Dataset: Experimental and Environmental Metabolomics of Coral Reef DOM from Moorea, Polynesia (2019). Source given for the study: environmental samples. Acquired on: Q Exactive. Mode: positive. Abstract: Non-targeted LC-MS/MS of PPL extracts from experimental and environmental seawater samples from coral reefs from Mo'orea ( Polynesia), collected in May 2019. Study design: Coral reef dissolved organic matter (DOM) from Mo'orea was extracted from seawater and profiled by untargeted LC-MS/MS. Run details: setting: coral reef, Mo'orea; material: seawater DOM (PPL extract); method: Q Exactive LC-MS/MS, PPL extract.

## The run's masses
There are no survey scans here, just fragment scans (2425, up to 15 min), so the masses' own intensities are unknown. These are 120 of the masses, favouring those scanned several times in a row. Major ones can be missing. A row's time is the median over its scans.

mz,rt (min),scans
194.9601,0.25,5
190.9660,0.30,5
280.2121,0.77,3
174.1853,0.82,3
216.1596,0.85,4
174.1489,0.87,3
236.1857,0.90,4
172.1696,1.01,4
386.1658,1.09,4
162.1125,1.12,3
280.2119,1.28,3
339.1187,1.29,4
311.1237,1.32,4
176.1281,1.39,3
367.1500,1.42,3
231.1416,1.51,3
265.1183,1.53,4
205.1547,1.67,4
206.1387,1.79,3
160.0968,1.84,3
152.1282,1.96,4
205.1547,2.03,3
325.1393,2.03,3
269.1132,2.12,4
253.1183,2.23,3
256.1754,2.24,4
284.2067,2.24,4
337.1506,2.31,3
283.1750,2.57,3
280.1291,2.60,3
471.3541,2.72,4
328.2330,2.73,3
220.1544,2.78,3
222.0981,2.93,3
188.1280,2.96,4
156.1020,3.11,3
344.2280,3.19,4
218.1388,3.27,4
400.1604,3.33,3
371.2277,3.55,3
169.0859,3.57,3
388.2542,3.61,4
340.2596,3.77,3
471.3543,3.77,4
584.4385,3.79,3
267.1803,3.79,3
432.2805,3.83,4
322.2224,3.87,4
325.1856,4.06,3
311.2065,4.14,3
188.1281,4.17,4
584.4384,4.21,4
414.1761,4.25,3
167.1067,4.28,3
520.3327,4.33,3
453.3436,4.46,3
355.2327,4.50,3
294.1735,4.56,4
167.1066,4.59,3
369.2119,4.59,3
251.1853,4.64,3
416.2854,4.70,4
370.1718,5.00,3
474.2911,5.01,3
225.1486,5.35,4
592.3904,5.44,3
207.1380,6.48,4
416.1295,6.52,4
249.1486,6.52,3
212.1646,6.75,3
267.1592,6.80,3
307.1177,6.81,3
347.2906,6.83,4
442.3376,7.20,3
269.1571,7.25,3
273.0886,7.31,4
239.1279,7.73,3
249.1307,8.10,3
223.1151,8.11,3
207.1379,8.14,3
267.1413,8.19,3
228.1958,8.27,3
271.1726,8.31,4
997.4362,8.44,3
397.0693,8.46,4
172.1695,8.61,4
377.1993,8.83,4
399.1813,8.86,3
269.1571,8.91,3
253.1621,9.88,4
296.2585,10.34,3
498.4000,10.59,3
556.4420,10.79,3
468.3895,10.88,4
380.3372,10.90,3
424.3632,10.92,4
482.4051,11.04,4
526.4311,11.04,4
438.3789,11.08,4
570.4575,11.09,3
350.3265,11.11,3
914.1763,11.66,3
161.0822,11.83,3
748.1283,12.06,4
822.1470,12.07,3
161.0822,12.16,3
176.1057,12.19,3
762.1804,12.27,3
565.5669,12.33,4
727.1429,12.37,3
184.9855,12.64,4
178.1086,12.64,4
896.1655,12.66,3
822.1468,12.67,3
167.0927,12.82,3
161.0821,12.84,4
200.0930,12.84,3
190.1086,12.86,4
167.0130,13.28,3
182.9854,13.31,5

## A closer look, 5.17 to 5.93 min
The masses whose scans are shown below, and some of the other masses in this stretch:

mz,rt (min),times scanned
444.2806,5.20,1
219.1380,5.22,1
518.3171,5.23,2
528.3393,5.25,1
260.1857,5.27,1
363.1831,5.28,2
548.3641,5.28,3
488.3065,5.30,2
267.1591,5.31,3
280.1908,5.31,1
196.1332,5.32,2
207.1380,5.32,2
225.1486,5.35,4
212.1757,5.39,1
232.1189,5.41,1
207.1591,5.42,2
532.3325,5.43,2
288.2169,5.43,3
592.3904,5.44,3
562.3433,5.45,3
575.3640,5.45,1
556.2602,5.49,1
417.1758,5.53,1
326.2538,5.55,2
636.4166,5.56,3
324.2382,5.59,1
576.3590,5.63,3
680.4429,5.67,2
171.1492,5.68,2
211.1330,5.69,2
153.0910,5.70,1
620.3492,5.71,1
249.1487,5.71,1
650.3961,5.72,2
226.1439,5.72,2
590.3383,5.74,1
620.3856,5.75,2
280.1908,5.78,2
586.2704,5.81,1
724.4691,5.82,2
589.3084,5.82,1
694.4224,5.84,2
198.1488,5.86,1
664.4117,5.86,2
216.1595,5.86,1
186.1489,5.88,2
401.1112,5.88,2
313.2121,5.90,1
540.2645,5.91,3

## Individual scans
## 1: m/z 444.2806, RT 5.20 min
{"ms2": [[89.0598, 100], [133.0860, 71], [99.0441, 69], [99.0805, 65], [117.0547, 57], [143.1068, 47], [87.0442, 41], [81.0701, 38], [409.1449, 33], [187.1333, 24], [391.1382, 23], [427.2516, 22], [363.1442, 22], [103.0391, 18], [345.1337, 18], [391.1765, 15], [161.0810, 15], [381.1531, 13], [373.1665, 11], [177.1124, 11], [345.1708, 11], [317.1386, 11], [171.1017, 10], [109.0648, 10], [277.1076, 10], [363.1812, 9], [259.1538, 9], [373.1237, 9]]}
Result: Ion C19H42NO10+, likely [M+NH4]+ of C19H38O10; structure open. (p = 0.93).
Assigned peaks:
  187.1333 = C10H19O3+
  177.1124 = C8H17O4+
  171.1017 = C9H15O3+
  161.0810 = C7H13O4+
  143.1068 = C8H15O2+
  133.0860 = C6H13O3+
  117.0547 = C5H9O3+
  109.0648 = C7H9O+
  103.0391 = C4H7O3+
  99.0805 = C6H11O+
  99.0441 = C5H7O2+
  89.0598 = C4H9O2+
  87.0442 = C4H7O2+
  81.0701 = C6H9+

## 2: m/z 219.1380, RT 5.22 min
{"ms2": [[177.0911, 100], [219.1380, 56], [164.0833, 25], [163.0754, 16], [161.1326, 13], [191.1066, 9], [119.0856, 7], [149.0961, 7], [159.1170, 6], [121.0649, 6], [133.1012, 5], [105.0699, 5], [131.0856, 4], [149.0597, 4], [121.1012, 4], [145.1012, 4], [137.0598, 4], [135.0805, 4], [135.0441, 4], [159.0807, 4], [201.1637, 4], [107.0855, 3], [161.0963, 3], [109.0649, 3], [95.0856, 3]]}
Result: The ion is C14H19O2+. (p = 0.99).
Assigned peaks:
  219.1380 = precursor
  191.1066 = C12H15O2+ loss of C2H4
  177.0911 = C11H13O2+ loss of C3H6
  164.0833 = C10H12O2+•
  163.0754 = C10H11O2+ loss of C4H8
  161.1326 = C12H17+ loss of C2H2O2
  159.1170 = C12H15+ loss of C2H4O2
  149.0961 = C10H13O+ loss of C4H6O
  149.0597 = C9H9O2+ loss of C5H10
  133.1012 = C10H13+ loss of C4H6O2
  131.0856 = C10H11+ loss of C4H8O2
  121.0649 = C8H9O+ loss of C6H10O
  119.0856 = C9H11+ loss of C5H8O2
  105.0699 = C8H9+ loss of C6H10O2

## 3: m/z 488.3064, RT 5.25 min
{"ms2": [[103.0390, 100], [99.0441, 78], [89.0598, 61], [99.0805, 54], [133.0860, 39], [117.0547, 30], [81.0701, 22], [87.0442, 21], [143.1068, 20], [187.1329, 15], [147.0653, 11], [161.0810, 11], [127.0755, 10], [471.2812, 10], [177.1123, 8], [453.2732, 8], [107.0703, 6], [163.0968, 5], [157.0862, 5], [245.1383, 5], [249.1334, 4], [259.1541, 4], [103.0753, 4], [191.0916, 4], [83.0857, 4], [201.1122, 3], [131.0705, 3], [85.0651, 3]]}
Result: Ion C21H46NO11+, likely [M+NH4]+ of C21H42O11; structure open. (p = 0.96).
Assigned peaks:
  471.2812 = C21H43O11+ loss of NH3
  259.1541 = C13H23O5+
  249.1334 = C11H21O6+
  245.1383 = C12H21O5+
  187.1329 = C10H19O3+
  177.1123 = C8H17O4+
  163.0968 = C7H15O4+
  161.0810 = C7H13O4+
  157.0862 = C8H13O3+
  147.0653 = C6H11O4+
  143.1068 = C8H15O2+
  133.0860 = C6H13O3+
  127.0755 = C7H11O2+
  117.0547 = C5H9O3+
  107.0703 = C4H11O3+
  103.0390 = C4H7O3+
  99.0805 = C6H11O+
  99.0441 = C5H7O2+
  89.0598 = C4H9O2+
  87.0442 = C4H7O2+
  81.0701 = C6H9+

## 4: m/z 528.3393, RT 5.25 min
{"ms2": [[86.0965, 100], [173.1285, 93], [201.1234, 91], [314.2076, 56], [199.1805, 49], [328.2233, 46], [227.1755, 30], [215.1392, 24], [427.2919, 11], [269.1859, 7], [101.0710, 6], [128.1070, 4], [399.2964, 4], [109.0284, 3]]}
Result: Ion C25H46N5O7+, likely [M+H]+ of C25H45N5O7; structure open. (p = 0.97). Class: Carboxylic acids and derivatives.
Assigned peaks:
  427.2919 = C21H39N4O5+ loss of C4H7NO2
  328.2233 = C16H30N3O4+
  314.2076 = C15H28N3O4+
  269.1859 = C14H25N2O3+
  227.1755 = C12H23N2O2+
  215.1392 = C10H19N2O3+
  201.1234 = C9H17N2O3+
  199.1805 = C11H23N2O+
  173.1285 = C8H17N2O2+
  101.0710 = C4H9N2O+
  86.0965 = C5H12N+

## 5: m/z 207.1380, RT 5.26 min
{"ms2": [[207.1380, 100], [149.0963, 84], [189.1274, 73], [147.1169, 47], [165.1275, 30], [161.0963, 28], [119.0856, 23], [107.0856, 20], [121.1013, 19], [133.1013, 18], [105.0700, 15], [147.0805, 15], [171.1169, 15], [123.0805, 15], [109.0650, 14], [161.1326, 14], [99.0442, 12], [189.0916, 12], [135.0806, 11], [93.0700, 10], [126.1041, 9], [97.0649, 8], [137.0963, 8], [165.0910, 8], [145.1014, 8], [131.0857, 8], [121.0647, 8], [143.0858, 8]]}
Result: The ion is C13H19O2+. (p = 1.00).
Assigned peaks:
  207.1380 = precursor
  189.1274 = C13H17O+ loss of H2O
  171.1169 = C13H15+ loss of 2 H2O
  165.1275 = C11H17O+ loss of C2H2O
  165.0910 = C10H13O2+ loss of C3H6
  161.1326 = C12H17+ loss of CH2O2
  161.0963 = C11H13O+ loss of C2H6O
  149.0963 = C10H13O+ loss of C3H6O
  147.1169 = C11H15+ loss of C2H4O2
  147.0805 = C10H11O+ loss of C3H8O
  145.1014 = C11H13+ loss of C2H6O2
  143.0858 = C11H11+
  137.0963 = C9H13O+ loss of C4H6O
  135.0806 = C9H11O+ loss of C4H8O
  133.1013 = C10H13+ loss of C3H6O2
  131.0857 = C10H11+ loss of C3H8O2
  123.0805 = C8H11O+ loss of C5H8O
  121.1013 = C9H13+ loss of C4H6O2
  121.0647 = C8H9O+ loss of C5H10O
  119.0856 = C9H11+ loss of C4H8O2
  109.0650 = C7H9O+ loss of C6H10O
  107.0856 = C8H11+ loss of C5H8O2
  105.0700 = C8H9+ loss of C5H10O2
  99.0442 = C5H7O2+ loss of C8H12
  97.0649 = C6H9O+ loss of C7H10O
  93.0700 = C7H9+ loss of C6H10O2

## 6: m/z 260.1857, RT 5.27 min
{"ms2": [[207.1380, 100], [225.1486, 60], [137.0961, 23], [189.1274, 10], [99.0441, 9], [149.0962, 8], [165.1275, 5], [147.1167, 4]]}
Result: Level 3: related to the [M+NH4]+ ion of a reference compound, CC(C)(O)C1CC=C(CCO)C(O)C1, with +C2H2O (+42.0106 Da). Formula C13H22O4, [M+NH4]+. The scaffold is a hypothesis.
Assigned peaks:
  225.1486 = C13H21O3+ loss of H2O + NH3
  207.1380 = C13H19O2+ loss of 2 H2O + NH3
  189.1274 = C13H17O+
  165.1275 = C11H17O+
  149.0962 = C10H13O+
  147.1167 = C11H15+
  137.0961 = C9H13O+

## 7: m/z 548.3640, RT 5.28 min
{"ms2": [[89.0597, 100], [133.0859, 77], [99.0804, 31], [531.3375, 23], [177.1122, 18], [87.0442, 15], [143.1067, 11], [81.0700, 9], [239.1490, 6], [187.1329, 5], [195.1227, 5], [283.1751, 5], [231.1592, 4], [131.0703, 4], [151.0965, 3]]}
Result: Ion C24H54NO12+, likely [M+NH4]+ of C24H50O12; structure open. (p = 0.99). Class: Organooxygen compounds.
Assigned peaks:
  531.3375 = C24H51O12+ loss of NH3
  283.1751 = C12H27O7+
  239.1490 = C10H23O6+
  231.1592 = C12H23O4+
  195.1227 = C8H19O5+
  187.1329 = C10H19O3+
  177.1122 = C8H17O4+
  143.1067 = C8H15O2+
  133.0859 = C6H13O3+
  131.0703 = C6H11O3+
  99.0804 = C6H11O+
  89.0597 = C4H9O2+
  87.0442 = C4H7O2+
  81.0700 = C6H9+

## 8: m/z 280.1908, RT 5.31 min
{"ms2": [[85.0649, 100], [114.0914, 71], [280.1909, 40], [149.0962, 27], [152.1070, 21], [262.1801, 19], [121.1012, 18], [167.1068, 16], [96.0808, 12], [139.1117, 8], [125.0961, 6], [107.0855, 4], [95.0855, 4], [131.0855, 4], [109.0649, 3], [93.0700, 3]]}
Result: The ion is C16H26NO3+. (p = 0.99).
Assigned peaks:
  280.1909 = precursor
  262.1801 = C16H24NO2+ loss of H2O
  167.1068 = C10H15O2+ loss of C6H11NO
  152.1070 = C9H14NO+ loss of C7H12O2
  149.0962 = C10H13O+ loss of C6H13NO2
  139.1117 = C9H15O+ loss of C7H11NO2
  125.0961 = C8H13O+ loss of C8H13NO2
  121.1012 = C9H13+ loss of C7H13NO3
  114.0914 = C6H12NO+ loss of C10H14O2
  107.0855 = C8H11+ loss of C8H15NO3
  96.0808 = C6H10N+ loss of C10H16O3
  85.0649 = C5H9O+ loss of C11H17NO2

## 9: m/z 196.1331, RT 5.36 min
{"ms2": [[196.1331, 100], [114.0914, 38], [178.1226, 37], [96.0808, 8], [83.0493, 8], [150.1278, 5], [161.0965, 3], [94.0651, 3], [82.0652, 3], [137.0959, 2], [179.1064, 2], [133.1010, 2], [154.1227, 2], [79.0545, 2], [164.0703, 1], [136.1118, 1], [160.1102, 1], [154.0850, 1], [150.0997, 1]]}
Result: The ion is C11H18NO2+. (p = 1.00).
Assigned peaks:
  196.1331 = precursor
  179.1064 = C11H15O2+ loss of NH3
  178.1226 = C11H16NO+ loss of H2O
  161.0965 = C11H13O+ loss of H2O + NH3
  154.1227 = C9H16NO+ loss of C2H2O
  150.1278 = C10H16N+ loss of CH2O2
  137.0959 = C9H13O+ loss of C2H5NO
  133.1010 = C10H13+ loss of CH5NO2
  114.0914 = C6H12NO+ loss of C5H6O
  96.0808 = C6H10N+ loss of C5H8O2
  94.0651 = C6H8N+ loss of C5H10O2
  83.0493 = C5H7O+ loss of C6H11NO
  82.0652 = C5H8N+ loss of C6H10O2
  79.0545 = C6H7+ loss of C5H11NO2

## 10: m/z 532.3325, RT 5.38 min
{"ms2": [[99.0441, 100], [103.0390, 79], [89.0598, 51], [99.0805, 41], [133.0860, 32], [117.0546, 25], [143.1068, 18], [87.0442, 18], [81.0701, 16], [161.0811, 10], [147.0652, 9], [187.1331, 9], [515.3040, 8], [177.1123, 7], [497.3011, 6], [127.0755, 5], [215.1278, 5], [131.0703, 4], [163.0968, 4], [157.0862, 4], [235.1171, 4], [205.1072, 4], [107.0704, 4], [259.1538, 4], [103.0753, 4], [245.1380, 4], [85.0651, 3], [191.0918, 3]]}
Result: Ion C23H50NO12+, likely [M+NH4]+ of C23H46O12; structure open. (p = 0.98).
Assigned peaks:
  215.1278 = C11H19O4+
  187.1331 = C10H19O3+
  177.1123 = C8H17O4+
  161.0811 = C7H13O4+
  147.0652 = C6H11O4+
  143.1068 = C8H15O2+
  133.0860 = C6H13O3+
  131.0703 = C6H11O3+
  127.0755 = C7H11O2+
  117.0546 = C5H9O3+
  103.0390 = C4H7O3+
  99.0805 = C6H11O+
  99.0441 = C5H7O2+
  89.0598 = C4H9O2+
  87.0442 = C4H7O2+
  81.0701 = C6H9+

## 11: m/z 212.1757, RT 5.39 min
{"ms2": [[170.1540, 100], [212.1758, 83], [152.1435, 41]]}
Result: Ion C11H22N3O+, likely [M+H]+ of C11H21N3O; structure open. (p = 0.82).
Assigned peaks:
  212.1758 = precursor
  170.1540 = C10H20NO+ loss of CH2N2
  152.1435 = C10H18N+ loss of CH4N2O

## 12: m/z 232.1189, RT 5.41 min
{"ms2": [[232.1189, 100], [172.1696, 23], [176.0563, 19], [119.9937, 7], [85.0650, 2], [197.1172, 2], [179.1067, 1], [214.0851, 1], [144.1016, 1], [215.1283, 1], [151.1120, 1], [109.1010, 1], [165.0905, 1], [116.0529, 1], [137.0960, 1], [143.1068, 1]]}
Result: Best ion formula, uncertain: C11H22NS2+. The call may need more than this one scan. (p = 0.67).
Possible structures for C11H21NS2 [M+H]+ (probability):
  N,N-dibutyl-1,3-dithiol-4-amine, CCCCN(CCCC)C1=CSCS1 14%
  3-octyl-1,3-thiazolidine-2-thione, CCCCCCCCN1CCSC1=S 9%
  not listed 77%
Assigned peaks:
  232.1189 = precursor
  176.0563 = C7H14NS2+ loss of C4H8
  119.9937 = C3H6NS2+ loss of C8H16

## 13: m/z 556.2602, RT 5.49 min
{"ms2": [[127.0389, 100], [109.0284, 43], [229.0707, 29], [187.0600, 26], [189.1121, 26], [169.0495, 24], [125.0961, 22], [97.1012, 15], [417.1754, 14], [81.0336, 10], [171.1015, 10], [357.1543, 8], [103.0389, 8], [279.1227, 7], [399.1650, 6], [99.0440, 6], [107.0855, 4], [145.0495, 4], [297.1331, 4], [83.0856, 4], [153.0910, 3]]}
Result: Ion C23H42NO14+, likely [M+NH4]+ of C23H38O14; structure open. (p = 0.99). Class: Saccharolipids.
Assigned peaks:
  297.1331 = C15H21O6+
  279.1227 = C15H19O5+
  229.0707 = C10H13O6+
  189.1121 = C9H17O4+
  187.0600 = C8H11O5+
  171.1015 = C9H15O3+
  169.0495 = C8H9O4+
  145.0495 = C6H9O4+
  127.0389 = C6H7O3+
  125.0961 = C8H13O+
  109.0284 = C6H5O2+
  107.0855 = C8H11+
  103.0389 = C4H7O3+
  99.0440 = C5H7O2+
  97.1012 = C7H13+
  81.0336 = C5H5O+

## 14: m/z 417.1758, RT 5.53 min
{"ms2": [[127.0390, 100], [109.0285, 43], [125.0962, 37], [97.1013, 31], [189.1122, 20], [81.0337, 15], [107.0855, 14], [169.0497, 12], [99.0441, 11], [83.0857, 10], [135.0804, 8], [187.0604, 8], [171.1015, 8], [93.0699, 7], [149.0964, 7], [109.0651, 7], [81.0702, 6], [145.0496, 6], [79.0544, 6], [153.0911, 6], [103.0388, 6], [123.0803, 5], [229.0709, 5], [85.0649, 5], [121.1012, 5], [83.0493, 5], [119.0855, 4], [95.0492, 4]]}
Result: Ion C19H29O10+, likely [M+H]+ of C19H28O10; structure open. (p = 0.78).
Assigned peaks:
  229.0709 = C10H13O6+ loss of C9H16O4
  189.1122 = C9H17O4+
  187.0604 = C8H11O5+
  171.1015 = C9H15O3+
  169.0497 = C8H9O4+
  153.0911 = C9H13O2+
  149.0964 = C10H13O+
  145.0496 = C6H9O4+
  135.0804 = C9H11O+
  127.0390 = C6H7O3+
  125.0962 = C8H13O+
  123.0803 = C8H11O+
  121.1012 = C9H13+
  119.0855 = C9H11+
  109.0651 = C7H9O+
  109.0285 = C6H5O2+
  107.0855 = C8H11+
  103.0388 = C4H7O3+
  99.0441 = C5H7O2+
  97.1013 = C7H13+
  95.0492 = C6H7O+
  93.0699 = C7H9+
  85.0649 = C5H9O+
  83.0857 = C6H11+
  83.0493 = C5H7O+
  81.0702 = C6H9+
  81.0337 = C5H5O+
  79.0544 = C6H7+

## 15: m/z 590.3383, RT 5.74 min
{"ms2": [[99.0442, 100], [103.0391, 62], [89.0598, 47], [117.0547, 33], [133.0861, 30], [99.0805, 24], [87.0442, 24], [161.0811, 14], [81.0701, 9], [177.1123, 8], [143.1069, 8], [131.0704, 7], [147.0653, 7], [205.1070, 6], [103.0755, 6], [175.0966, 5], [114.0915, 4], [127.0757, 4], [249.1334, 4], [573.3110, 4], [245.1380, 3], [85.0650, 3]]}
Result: Ion C25H52NO14+, likely [M+NH4]+ of C25H48O14; structure open. (p = 0.98).
Assigned peaks:
  249.1334 = C11H21O6+
  205.1070 = C9H17O5+
  177.1123 = C8H17O4+
  175.0966 = C8H15O4+
  161.0811 = C7H13O4+
  147.0653 = C6H11O4+
  143.1069 = C8H15O2+
  133.0861 = C6H13O3+
  131.0704 = C6H11O3+
  127.0757 = C7H11O2+
  117.0547 = C5H9O3+
  103.0755 = C5H11O2+
  103.0391 = C4H7O3+
  99.0805 = C6H11O+
  99.0442 = C5H7O2+
  89.0598 = C4H9O2+
  87.0442 = C4H7O2+
  81.0701 = C6H9+

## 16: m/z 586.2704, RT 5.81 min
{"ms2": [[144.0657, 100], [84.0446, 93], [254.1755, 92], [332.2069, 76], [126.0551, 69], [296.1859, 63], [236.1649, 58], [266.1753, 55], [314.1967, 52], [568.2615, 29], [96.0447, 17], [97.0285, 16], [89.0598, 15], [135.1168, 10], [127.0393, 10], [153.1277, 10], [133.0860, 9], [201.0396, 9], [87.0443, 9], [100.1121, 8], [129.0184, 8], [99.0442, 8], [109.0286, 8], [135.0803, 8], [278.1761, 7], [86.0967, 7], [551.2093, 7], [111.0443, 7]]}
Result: The ion is C24H44NO15+. (p = 0.97). Class: Organooxygen compounds.
Assigned peaks:
  568.2615 = C24H42NO14+ loss of H2O
  332.2069 = C16H30NO6+
  314.1967 = C16H28NO5+
  296.1859 = C16H26NO4+
  278.1761 = C16H24NO3+
  266.1753 = C15H24NO3+
  254.1755 = C14H24NO3+
  236.1649 = C14H22NO2+
  201.0396 = C8H9O6+
  153.1277 = C10H17O+
  144.0657 = C6H10NO3+
  135.1168 = C10H15+
  135.0803 = C9H11O+
  133.0860 = C6H13O3+
  129.0184 = C5H5O4+
  127.0393 = C6H7O3+
  126.0551 = C6H8NO2+
  111.0443 = C6H7O2+
  109.0286 = C6H5O2+
  100.1121 = C6H14N+
  99.0442 = C5H7O2+
  97.0285 = C5H5O2+
  96.0447 = C5H6NO+
  89.0598 = C4H9O2+
  87.0443 = C4H7O2+
  86.0967 = C5H12N+
  84.0446 = C4H6NO+

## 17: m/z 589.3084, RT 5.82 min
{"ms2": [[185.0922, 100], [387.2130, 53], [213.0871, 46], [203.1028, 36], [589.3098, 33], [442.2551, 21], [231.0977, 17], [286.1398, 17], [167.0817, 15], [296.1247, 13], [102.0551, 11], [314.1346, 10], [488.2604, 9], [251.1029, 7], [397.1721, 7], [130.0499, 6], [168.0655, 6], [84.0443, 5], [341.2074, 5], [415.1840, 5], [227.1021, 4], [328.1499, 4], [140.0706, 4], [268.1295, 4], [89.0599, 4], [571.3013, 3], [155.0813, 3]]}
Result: Best ion formula, uncertain: C26H45N4O11+. (p = 0.59).
Assigned peaks:
  589.3098 = precursor
  488.2604 = C22H38N3O9+ loss of C4H7NO2
  442.2551 = C21H36N3O7+ loss of C5H9NO4
  397.1721 = C17H25N4O7+ loss of C9H20O4
  387.2130 = C18H31N2O7+
  341.2074 = C17H29N2O5+
  328.1499 = C14H22N3O6+
  314.1346 = C13H20N3O6+
  296.1247 = C13H18N3O5+
  286.1398 = C12H20N3O5+
  251.1029 = C12H15N2O4+
  231.0977 = C9H15N2O5+
  227.1021 = C10H15N2O4+
  213.0871 = C9H13N2O4+
  203.1028 = C8H15N2O4+
  185.0922 = C8H13N2O3+
  168.0655 = C8H10NO3+
  167.0817 = C8H11N2O2+
  130.0499 = C5H8NO3+
  102.0551 = C4H8NO2+
  84.0443 = C4H6NO+

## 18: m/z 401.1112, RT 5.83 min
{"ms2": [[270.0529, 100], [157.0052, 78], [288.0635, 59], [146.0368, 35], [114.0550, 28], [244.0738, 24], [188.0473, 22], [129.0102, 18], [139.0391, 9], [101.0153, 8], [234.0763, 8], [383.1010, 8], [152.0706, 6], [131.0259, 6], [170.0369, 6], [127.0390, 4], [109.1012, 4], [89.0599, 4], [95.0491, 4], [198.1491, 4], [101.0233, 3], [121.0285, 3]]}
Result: Low-mass fragments fit 152.0706 C8H10NO2+, 139.0391 C7H7O3+, 114.0550 C5H8NO2+. Tentative formulas, best first: C16H22N2O8P+ 0.50; C17H22ClN2O7+ 0.41. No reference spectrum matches.

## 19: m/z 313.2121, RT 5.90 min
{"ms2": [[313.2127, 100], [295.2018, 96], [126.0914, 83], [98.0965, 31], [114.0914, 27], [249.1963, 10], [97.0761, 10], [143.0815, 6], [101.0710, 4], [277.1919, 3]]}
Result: The ion is C16H29N2O4+. (p = 1.00).
Assigned peaks:
  313.2127 = precursor
  295.2018 = C16H27N2O3+ loss of H2O
  249.1963 = C15H25N2O+ loss of CH2O2 + H2O
  143.0815 = C6H11N2O2+ loss of C10H18O2
  126.0914 = C7H12NO+ loss of C9H17NO3
  114.0914 = C6H12NO+ loss of C10H17NO3
  101.0710 = C4H9N2O+
  98.0965 = C6H12N+
  97.0761 = C5H9N2+

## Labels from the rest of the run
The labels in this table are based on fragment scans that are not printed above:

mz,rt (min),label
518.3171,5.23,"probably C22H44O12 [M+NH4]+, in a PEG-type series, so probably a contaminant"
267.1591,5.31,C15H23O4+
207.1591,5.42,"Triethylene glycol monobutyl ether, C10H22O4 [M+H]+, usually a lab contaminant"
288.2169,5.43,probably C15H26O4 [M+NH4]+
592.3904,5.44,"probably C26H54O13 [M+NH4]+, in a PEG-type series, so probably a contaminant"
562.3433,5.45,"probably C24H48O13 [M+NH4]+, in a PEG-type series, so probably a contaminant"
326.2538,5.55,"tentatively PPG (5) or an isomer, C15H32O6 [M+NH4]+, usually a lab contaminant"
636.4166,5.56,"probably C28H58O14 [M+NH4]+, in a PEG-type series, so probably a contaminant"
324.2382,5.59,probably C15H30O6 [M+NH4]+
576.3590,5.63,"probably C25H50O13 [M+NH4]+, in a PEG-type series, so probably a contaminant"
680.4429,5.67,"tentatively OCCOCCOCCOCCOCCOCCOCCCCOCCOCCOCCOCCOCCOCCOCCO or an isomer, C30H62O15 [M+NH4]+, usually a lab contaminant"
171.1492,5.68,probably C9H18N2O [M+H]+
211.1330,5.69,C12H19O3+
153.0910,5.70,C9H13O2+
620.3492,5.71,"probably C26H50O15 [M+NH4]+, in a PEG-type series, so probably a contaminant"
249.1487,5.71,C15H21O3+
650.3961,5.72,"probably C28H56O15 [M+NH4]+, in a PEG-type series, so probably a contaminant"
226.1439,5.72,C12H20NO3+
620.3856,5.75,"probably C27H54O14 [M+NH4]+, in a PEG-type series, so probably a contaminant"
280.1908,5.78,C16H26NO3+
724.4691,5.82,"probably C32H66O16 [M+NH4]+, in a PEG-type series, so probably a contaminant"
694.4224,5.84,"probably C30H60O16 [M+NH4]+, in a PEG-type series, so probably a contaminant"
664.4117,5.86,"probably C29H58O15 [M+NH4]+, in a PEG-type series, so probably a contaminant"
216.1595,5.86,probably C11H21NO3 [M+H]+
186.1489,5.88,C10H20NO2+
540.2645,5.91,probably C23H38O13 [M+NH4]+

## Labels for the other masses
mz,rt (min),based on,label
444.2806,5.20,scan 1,"probably C19H38O10 [M+NH4]+, in a PEG-type series, so probably a contaminant"
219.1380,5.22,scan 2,C14H19O2+
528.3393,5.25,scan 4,probably C25H45N5O7 [M+H]+
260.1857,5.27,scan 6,probably C13H22O4 [M+NH4]+
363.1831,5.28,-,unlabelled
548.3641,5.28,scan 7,"probably C24H50O12 [M+NH4]+, in a PEG-type series, so probably a contaminant"
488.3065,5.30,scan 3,"probably C21H42O11 [M+NH4]+, in a PEG-type series, so probably a contaminant"
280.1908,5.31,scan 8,C16H26NO3+
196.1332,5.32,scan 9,C11H18NO2+
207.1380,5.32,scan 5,C13H19O2+
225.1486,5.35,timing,probably [M+H-H2O]+ of the molecule that gives 260.1857 (C13H22O4)
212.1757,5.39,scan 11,probably C11H21N3O [M+H]+
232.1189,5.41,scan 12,tentatively C11H22NS2+
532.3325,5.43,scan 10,"probably C23H46O12 [M+NH4]+, in a PEG-type series, so probably a contaminant"
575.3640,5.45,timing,"probably [M+H]+ of the molecule that gives 592.3904 (C26H54O13), in a PEG-type series, so probably a contaminant"
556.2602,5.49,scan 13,probably C23H38O14 [M+NH4]+
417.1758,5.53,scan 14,probably C19H28O10 [M+H]+
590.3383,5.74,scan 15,probably C25H48O14 [M+NH4]+
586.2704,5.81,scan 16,C24H44NO15+
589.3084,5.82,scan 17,tentatively C26H45N4O11+
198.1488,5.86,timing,probably [M+H-H2O]+ of the molecule that gives 216.1595 (C11H21NO3)
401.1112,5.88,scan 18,unlabelled
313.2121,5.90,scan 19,C16H29N2O4+

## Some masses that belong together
- At 5.27 min, 2 masses probably come from one molecule, C13H22O4: 260.1857 [M+NH4]+ and 225.1486 [M+H-H2O]+.
- At 5.44 min, 2 masses probably come from one molecule, C26H54O13, in a PEG-type series, so probably a contaminant: 592.3904 [M+NH4]+ and 575.3640 [M+H]+.
- At 5.86 min, 2 masses probably come from one molecule, C11H21NO3: 216.1595 [M+H]+ and 198.1488 [M+H-H2O]+.